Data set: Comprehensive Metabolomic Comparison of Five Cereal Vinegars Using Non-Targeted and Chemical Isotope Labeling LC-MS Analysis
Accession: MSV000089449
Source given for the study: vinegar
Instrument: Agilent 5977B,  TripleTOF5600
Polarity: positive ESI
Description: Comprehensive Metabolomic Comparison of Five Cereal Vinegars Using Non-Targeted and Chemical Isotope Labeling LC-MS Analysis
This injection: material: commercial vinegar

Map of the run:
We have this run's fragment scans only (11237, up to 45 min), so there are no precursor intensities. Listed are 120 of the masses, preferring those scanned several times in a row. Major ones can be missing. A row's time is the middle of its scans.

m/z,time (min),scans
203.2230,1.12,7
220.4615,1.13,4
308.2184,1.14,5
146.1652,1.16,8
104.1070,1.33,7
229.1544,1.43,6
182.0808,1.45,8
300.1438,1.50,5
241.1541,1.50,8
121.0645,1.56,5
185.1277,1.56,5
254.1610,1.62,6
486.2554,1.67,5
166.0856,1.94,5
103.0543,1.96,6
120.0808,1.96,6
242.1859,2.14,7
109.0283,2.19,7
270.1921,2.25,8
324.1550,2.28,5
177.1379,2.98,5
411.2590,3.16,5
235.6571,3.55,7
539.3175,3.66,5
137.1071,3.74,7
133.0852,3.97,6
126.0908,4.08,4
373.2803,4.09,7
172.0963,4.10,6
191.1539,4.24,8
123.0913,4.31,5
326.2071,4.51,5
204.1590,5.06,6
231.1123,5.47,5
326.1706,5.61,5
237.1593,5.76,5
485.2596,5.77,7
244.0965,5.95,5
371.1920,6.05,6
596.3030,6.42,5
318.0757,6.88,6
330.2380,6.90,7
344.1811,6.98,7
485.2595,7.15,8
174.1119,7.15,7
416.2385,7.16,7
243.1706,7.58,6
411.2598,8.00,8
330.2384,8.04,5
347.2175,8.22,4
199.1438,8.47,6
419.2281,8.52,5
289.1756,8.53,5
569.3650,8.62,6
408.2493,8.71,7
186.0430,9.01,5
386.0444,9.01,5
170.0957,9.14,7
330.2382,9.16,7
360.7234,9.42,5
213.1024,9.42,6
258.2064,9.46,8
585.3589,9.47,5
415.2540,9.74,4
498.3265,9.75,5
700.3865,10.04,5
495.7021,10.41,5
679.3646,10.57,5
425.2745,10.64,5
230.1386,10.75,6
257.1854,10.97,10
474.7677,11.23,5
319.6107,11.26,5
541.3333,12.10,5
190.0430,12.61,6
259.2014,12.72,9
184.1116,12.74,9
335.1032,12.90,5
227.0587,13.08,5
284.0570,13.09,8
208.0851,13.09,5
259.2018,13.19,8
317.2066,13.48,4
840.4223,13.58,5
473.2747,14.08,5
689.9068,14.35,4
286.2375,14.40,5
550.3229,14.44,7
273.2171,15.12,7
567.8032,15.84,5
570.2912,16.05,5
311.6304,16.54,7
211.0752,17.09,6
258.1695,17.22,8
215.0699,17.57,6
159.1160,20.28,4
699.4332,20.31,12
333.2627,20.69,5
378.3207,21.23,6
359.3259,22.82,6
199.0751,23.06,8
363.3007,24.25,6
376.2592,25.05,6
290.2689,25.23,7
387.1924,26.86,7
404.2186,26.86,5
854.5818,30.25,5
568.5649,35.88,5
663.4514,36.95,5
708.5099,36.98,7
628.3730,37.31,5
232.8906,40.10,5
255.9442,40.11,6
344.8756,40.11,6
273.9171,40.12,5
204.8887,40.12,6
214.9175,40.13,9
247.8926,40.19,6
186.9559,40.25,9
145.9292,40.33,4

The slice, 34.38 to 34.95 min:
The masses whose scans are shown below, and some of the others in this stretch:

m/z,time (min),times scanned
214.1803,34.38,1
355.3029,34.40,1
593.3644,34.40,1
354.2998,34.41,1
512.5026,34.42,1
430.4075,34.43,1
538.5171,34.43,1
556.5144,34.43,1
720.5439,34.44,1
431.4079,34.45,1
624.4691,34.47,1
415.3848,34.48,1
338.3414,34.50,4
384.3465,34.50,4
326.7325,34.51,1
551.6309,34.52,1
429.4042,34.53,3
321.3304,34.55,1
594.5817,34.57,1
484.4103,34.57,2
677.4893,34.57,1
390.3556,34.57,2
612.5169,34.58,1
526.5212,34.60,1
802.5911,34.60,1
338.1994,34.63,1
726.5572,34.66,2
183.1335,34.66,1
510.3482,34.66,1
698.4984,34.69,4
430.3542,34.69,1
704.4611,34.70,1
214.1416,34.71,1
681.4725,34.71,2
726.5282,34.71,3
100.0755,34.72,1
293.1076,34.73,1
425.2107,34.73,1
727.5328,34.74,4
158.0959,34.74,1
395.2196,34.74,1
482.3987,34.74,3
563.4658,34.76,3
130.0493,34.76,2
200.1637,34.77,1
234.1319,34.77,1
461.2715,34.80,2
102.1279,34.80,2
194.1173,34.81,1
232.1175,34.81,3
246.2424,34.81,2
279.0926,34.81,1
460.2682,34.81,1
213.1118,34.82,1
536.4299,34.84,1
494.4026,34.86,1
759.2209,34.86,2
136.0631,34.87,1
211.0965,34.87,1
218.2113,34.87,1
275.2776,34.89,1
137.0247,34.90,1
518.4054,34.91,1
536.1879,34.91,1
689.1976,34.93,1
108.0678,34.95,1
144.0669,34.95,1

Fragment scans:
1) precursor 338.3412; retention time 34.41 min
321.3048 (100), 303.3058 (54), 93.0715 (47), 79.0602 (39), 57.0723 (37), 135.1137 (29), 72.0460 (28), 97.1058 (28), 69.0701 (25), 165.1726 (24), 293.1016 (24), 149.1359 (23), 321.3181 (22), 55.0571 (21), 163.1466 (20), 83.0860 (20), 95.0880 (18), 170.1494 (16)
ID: Neutral losses: H2O + NH3 to 303.3058. Fragments with one fitting formula: 83.0860 C6H11+, 69.0701 C5H9+.

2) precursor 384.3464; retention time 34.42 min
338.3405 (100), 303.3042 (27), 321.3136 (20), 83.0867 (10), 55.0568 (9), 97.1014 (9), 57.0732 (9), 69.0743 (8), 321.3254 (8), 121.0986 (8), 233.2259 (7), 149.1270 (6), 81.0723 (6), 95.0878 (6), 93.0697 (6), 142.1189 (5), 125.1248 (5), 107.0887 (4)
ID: Ion C23H46NO3+, likely [M+H]+ of C23H45NO3; structure open. This scan alone may not settle the call. (p = 0.89).
Assigned peaks:
  83.0867 = C6H11+
  93.0697 = C7H9+
  97.1014 = C7H13+
  303.3042 = C22H39+
  321.3136 = C22H41O+ loss of CH5NO2
  338.3405 = C22H44NO+ loss of CH2O2
Candidates for C23H45NO3 [M+H]+, with the chance of each:
  0.12 23-amino-23-oxotricosanoic acid, NC(=O)CCCCCCCCCCCCCCCCCCCCCC(=O)O
  0.88 other

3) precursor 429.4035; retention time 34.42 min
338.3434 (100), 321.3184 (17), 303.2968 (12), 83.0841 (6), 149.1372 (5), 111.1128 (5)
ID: Neutral losses: C3H9NO2 to 338.3434. Tentative formulas, best first: C25H53N2O3+ 0.27.

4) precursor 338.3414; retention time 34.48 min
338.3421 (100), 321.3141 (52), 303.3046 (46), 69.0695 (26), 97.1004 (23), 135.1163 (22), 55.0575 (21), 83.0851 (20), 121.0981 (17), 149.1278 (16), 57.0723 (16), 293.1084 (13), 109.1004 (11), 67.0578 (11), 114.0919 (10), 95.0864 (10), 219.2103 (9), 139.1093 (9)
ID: A weak lead: FA 22:1 amide, C22H43NO, [M+H]+. (p = 0.68).
Assigned peaks:
  69.0695 = C5H9+
  83.0851 = C6H11+
  95.0864 = C7H11+
  97.1004 = C7H13+
  109.1004 = C8H13+
  114.0919 = C6H12NO+
  135.1163 = C10H15+
  303.3046 = C22H39+ loss of H2O + NH3
  321.3141 = C22H41O+ loss of NH3
  338.3421 = C22H44NO+ precursor

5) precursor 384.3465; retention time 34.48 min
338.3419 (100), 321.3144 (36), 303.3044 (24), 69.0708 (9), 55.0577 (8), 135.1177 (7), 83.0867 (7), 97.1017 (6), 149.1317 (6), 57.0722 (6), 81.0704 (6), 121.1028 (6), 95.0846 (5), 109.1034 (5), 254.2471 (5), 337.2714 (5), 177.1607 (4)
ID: Ion C23H46NO3+, likely [M+H]+ of C23H45NO3; structure open. (p = 0.94). Class: Fatty Acyls.
Assigned peaks:
  69.0708 = C5H9+
  81.0704 = C6H9+
  83.0867 = C6H11+
  95.0846 = C7H11+
  97.1017 = C7H13+
  135.1177 = C10H15+
  149.1317 = C11H17+
  254.2471 = C16H32NO+
  303.3044 = C22H39+
  321.3144 = C22H41O+ loss of CH5NO2
  338.3419 = C22H44NO+ loss of CH2O2

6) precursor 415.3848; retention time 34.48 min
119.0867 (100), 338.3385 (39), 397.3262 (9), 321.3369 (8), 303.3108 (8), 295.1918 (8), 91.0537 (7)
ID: Fragments with one fitting formula: 119.0867 C9H11+, 91.0537 C7H7+.

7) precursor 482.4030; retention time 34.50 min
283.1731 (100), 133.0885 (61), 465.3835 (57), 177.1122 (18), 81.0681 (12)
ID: Tentative composition C25H56NO7+. This spectrum alone may not be enough to confirm it.

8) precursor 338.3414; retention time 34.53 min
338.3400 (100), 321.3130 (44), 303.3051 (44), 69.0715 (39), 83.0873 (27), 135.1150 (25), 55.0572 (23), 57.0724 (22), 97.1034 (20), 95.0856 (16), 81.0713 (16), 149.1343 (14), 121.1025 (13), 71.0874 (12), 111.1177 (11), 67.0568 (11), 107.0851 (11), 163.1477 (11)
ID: Composition C22H44NO+; not identified further. This scan alone may not settle the call.

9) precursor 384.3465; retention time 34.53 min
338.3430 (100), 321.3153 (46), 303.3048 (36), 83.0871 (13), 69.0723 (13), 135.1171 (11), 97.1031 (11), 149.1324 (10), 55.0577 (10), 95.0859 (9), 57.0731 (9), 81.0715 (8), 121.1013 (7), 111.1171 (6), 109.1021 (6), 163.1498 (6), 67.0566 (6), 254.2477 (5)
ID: Ion C23H46NO3+, likely [M+H]+ of C23H45NO3; structure open. (p = 0.95).
Assigned peaks:
  95.0859 = C7H11+
  109.1021 = C8H13+
  111.1171 = C8H15+
  121.1013 = C9H13+
  135.1171 = C10H15+
  149.1324 = C11H17+
  254.2477 = C16H32NO+
  303.3048 = C22H39+
  321.3153 = C22H41O+ loss of CH5NO2
  338.3430 = C22H44NO+ loss of CH2O2
Candidates for C23H45NO3 [M+H]+, with the chance of each:
  0.14 23-amino-23-oxotricosanoic acid, NC(=O)CCCCCCCCCCCCCCCCCCCCCC(=O)O
  0.86 other

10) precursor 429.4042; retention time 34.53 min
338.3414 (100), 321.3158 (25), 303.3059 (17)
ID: Composition C25H53N2O3+; not identified further. (p = 0.97).
Assigned peaks:
  303.3059 = C22H39+
  321.3158 = C22H41O+
  338.3414 = C22H44NO+ loss of C3H9NO2

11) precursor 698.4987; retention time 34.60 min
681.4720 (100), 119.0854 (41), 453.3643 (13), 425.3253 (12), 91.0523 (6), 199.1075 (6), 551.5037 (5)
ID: Tentative composition C42H68NO7+. (p = 0.58).
Assigned peaks:
  119.0854 = C9H11+
  425.3253 = C25H45O5+
  681.4720 = C42H65O7+ loss of NH3
Candidates for C42H64O7 [M+NH4]+, with the chance of each:
  0.13 CCCCCCCCCCCCCCCCCC(=O)OCC(O)C1OC(c2ccc(C)c(C)c2)OC2COC(c3ccc(C)c(C)c3)OC21
  0.87 other

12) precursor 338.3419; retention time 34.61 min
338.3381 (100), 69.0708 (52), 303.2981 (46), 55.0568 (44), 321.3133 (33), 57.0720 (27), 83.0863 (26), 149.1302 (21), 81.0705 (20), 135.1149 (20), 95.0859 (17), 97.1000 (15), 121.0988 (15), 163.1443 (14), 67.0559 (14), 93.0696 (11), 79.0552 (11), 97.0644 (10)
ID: Fragments with one fitting formula: 95.0859 C7H11+, 93.0696 C7H9+, 83.0863 C6H11+, 81.0705 C6H9+, 79.0552 C6H7+, 69.0708 C5H9+.

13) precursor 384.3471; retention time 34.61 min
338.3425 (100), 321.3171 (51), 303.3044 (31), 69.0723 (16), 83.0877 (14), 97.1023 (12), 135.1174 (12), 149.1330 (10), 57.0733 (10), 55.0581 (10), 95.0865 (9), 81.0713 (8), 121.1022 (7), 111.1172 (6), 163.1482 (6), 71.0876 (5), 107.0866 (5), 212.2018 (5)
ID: Ion C23H46NO3+, likely [M+H]+ of C23H45NO3; structure open. (p = 0.94).
Assigned peaks:
  95.0865 = C7H11+
  97.1023 = C7H13+
  107.0866 = C8H11+
  111.1172 = C8H15+
  121.1022 = C9H13+
  135.1174 = C10H15+
  149.1330 = C11H17+
  163.1482 = C12H19+
  212.2018 = C13H26NO+
  303.3044 = C22H39+
  321.3171 = C22H41O+ loss of CH5NO2
  338.3425 = C22H44NO+ loss of CH2O2

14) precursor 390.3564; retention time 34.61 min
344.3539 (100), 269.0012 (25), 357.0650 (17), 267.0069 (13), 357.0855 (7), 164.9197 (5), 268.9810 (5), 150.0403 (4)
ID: Neutral losses: CH2O2 to 344.3539. Tentative formulas, best first: C22H48NO4+ 0.34.

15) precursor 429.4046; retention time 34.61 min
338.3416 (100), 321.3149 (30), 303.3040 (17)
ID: Composition C25H53N2O3+; not identified further. (p = 0.97).
Assigned peaks:
  303.3040 = C22H39+
  321.3149 = C22H41O+
  338.3416 = C22H44NO+ loss of C3H9NO2

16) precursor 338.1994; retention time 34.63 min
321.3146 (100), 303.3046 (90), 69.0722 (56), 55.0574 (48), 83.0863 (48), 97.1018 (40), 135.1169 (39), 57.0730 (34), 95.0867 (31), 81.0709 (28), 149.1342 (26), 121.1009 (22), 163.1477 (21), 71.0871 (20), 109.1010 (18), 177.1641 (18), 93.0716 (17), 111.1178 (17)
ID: Fragments with one fitting formula: 135.1169 C10H15+, 121.1009 C9H13+, 111.1178 C8H15+, 109.1010 C8H13+, 97.1018 C7H13+, 95.0867 C7H11+, 83.0863 C6H11+, 81.0709 C6H9+.

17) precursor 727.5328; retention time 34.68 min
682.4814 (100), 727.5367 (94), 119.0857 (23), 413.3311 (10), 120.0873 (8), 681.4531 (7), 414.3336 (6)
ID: Neutral losses: C2H7N to 682.4814. Fragments with one fitting formula: 119.0857 C9H11+.

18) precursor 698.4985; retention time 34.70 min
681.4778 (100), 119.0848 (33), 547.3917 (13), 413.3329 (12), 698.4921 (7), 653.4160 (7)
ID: Tentative composition C42H68NO7+. (p = 0.64).
Assigned peaks:
  119.0848 = C9H11+
  681.4778 = C42H65O7+ loss of NH3
  698.4921 = C42H68NO7+ precursor
Candidates for C42H64O7 [M+NH4]+, with the chance of each:
  0.22 CCCCCCCCCCCCCCCCCC(=O)OCC(O)C1OC(c2ccc(C)c(C)c2)OC2COC(c3ccc(C)c(C)c3)OC21
  0.78 other

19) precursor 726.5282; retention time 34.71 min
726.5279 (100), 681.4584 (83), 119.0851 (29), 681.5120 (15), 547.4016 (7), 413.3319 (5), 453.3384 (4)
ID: Neutral losses: CH3NO to 681.5120. Fragments with one fitting formula: 119.0851 C9H11+. Tentative formulas, best first: C44H72NO7+ 0.26.

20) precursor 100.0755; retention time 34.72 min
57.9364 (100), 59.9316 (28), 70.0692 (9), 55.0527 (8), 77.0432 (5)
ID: Composition C5H10NO+; not identified further. Some main peaks are unassigned, so the spectrum may be mixed.

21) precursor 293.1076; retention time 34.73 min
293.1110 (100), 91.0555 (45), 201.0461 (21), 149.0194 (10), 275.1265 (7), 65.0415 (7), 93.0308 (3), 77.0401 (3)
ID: Ion C19H18OP+, likely [M+H]+ of C19H17OP; structure open.

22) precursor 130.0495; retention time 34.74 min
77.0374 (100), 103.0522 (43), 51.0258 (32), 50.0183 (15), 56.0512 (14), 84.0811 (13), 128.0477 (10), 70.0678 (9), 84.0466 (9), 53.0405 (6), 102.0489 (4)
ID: Composition C5H8NO3+; not identified further. Some main peaks are unassigned, so the spectrum may be mixed.

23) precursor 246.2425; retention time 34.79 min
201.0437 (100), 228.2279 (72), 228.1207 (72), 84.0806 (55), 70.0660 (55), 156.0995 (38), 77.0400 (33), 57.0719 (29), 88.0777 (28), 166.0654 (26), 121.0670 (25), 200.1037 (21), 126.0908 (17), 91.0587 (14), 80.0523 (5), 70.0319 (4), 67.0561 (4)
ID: No confident match or formula.

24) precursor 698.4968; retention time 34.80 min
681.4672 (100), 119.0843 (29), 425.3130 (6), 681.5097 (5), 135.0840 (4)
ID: Level 4: C40H69NO7 | [M+Na]+.
Assigned peaks:
  681.4672 = C40H66NaO7+ loss of NH3

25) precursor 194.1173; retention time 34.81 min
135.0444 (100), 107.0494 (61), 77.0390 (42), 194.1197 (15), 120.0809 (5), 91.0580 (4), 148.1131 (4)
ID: Composition C11H16NO2+; not identified further. (p = 1.00).
Assigned peaks:
  77.0390 = C6H5+
  107.0494 = C7H7O+ loss of C4H9NO
  120.0809 = C8H10N+ loss of C3H6O2
  135.0444 = C8H7O2+ loss of C3H9N
  148.1131 = C10H14N+ loss of CH2O2
  194.1197 = C11H16NO2+ precursor
Candidates, with the chance of each:
  0.14 (4-carboxyphenyl)methyl-trimethylazanium, C[N+](C)(C)Cc1ccc(C(=O)O)cc1 as [M]+
  0.03 2-phenyl-2-(trimethylazaniumyl)acetate, C[N+](C)(C)C(C(=O)[O-])c1ccccc1 as [M+H]+
  0.03 C[N+](C)(C)CC(=O)c1ccc(O)cc1 as [M]+ (in silico)
  0.80 other

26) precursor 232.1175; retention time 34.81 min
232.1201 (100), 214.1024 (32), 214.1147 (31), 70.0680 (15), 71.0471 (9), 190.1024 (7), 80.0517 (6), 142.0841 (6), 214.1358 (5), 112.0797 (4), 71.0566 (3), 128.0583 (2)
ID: Tentative composition C10H18NO5+. This spectrum alone may not be enough to confirm it.

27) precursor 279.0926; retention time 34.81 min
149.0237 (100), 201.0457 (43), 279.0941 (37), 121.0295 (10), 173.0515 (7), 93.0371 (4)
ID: Composition C18H16OP+; not identified further. This scan alone may not settle the call. Some main peaks are unassigned, so the spectrum may be mixed.

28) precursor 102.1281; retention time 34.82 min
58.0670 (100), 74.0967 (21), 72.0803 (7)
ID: Composition C6H16N+; not identified further. This scan alone may not settle the call. Some main peaks are unassigned, so the spectrum may be mixed.

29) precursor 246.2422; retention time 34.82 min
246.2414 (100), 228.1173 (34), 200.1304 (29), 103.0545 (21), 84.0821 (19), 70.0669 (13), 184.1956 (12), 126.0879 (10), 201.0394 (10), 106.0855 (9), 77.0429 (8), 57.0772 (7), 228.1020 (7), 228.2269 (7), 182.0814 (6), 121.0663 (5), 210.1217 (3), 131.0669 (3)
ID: Tentative composition C14H32NO2+.

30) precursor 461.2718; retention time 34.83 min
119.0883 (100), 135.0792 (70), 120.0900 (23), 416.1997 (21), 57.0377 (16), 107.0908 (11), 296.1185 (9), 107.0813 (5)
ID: Tentative composition C22H38N4NaO5+. This spectrum alone may not be enough to confirm it.

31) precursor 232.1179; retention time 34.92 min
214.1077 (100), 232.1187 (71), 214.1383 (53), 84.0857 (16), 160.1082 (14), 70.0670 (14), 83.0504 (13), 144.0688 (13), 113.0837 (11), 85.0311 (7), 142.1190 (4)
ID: Neutral losses: H2O to 214.1077, C6H10O5 to 70.0670. Fragments with one fitting formula: 83.0504 C5H7O+.

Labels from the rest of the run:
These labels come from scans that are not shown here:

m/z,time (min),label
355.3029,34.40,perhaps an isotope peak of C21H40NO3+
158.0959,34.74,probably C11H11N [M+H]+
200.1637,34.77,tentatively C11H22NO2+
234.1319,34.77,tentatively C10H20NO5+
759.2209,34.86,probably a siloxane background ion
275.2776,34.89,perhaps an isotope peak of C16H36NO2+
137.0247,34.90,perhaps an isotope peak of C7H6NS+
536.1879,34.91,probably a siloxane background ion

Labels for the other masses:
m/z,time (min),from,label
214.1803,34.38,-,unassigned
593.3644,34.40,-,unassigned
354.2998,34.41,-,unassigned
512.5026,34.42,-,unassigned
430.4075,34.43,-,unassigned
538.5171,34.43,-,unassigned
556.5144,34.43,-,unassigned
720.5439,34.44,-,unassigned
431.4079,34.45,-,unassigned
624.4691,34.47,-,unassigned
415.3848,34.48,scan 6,unassigned
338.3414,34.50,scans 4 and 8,"tentatively FA 22:1 amide, C22H43NO [M+H]+, usually a lab contaminant"
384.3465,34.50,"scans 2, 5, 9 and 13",probably C23H45NO3 [M+H]+
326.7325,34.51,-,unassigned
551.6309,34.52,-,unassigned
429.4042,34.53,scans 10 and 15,C25H53N2O3+
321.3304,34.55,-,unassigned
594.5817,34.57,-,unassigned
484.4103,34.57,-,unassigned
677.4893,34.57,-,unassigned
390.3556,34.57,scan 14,unassigned
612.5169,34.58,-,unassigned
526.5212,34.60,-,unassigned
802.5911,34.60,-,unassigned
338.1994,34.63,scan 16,unassigned
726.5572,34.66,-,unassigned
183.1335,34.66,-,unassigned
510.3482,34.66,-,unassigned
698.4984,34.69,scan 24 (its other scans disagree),probably C40H69NO7 [M+Na]+
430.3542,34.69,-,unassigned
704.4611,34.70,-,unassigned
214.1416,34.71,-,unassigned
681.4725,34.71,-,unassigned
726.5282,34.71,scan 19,unassigned
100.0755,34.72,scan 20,probably C5H10NO+ (the spectrum may be mixed)
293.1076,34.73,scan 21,probably C19H17OP [M+H]+
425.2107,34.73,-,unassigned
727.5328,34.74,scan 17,unassigned
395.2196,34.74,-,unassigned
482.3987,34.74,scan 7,tentatively C25H56NO7+
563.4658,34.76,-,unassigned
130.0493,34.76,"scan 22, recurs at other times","probably C5H8NO3+ (the spectrum may be mixed) (perhaps background, or a peak's tail)"
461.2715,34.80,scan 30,tentatively C22H38N4NaO5+
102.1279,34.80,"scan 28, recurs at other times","probably C6H16N+ (the spectrum may be mixed) (perhaps background, or a peak's tail)"
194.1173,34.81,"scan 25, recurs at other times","C11H16NO2+ (perhaps background, or a peak's tail)"
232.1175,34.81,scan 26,tentatively C10H18NO5+
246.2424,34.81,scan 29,tentatively C14H32NO2+
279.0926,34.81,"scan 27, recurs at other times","probably C18H16OP+ (the spectrum may be mixed) (perhaps background, or a peak's tail)"
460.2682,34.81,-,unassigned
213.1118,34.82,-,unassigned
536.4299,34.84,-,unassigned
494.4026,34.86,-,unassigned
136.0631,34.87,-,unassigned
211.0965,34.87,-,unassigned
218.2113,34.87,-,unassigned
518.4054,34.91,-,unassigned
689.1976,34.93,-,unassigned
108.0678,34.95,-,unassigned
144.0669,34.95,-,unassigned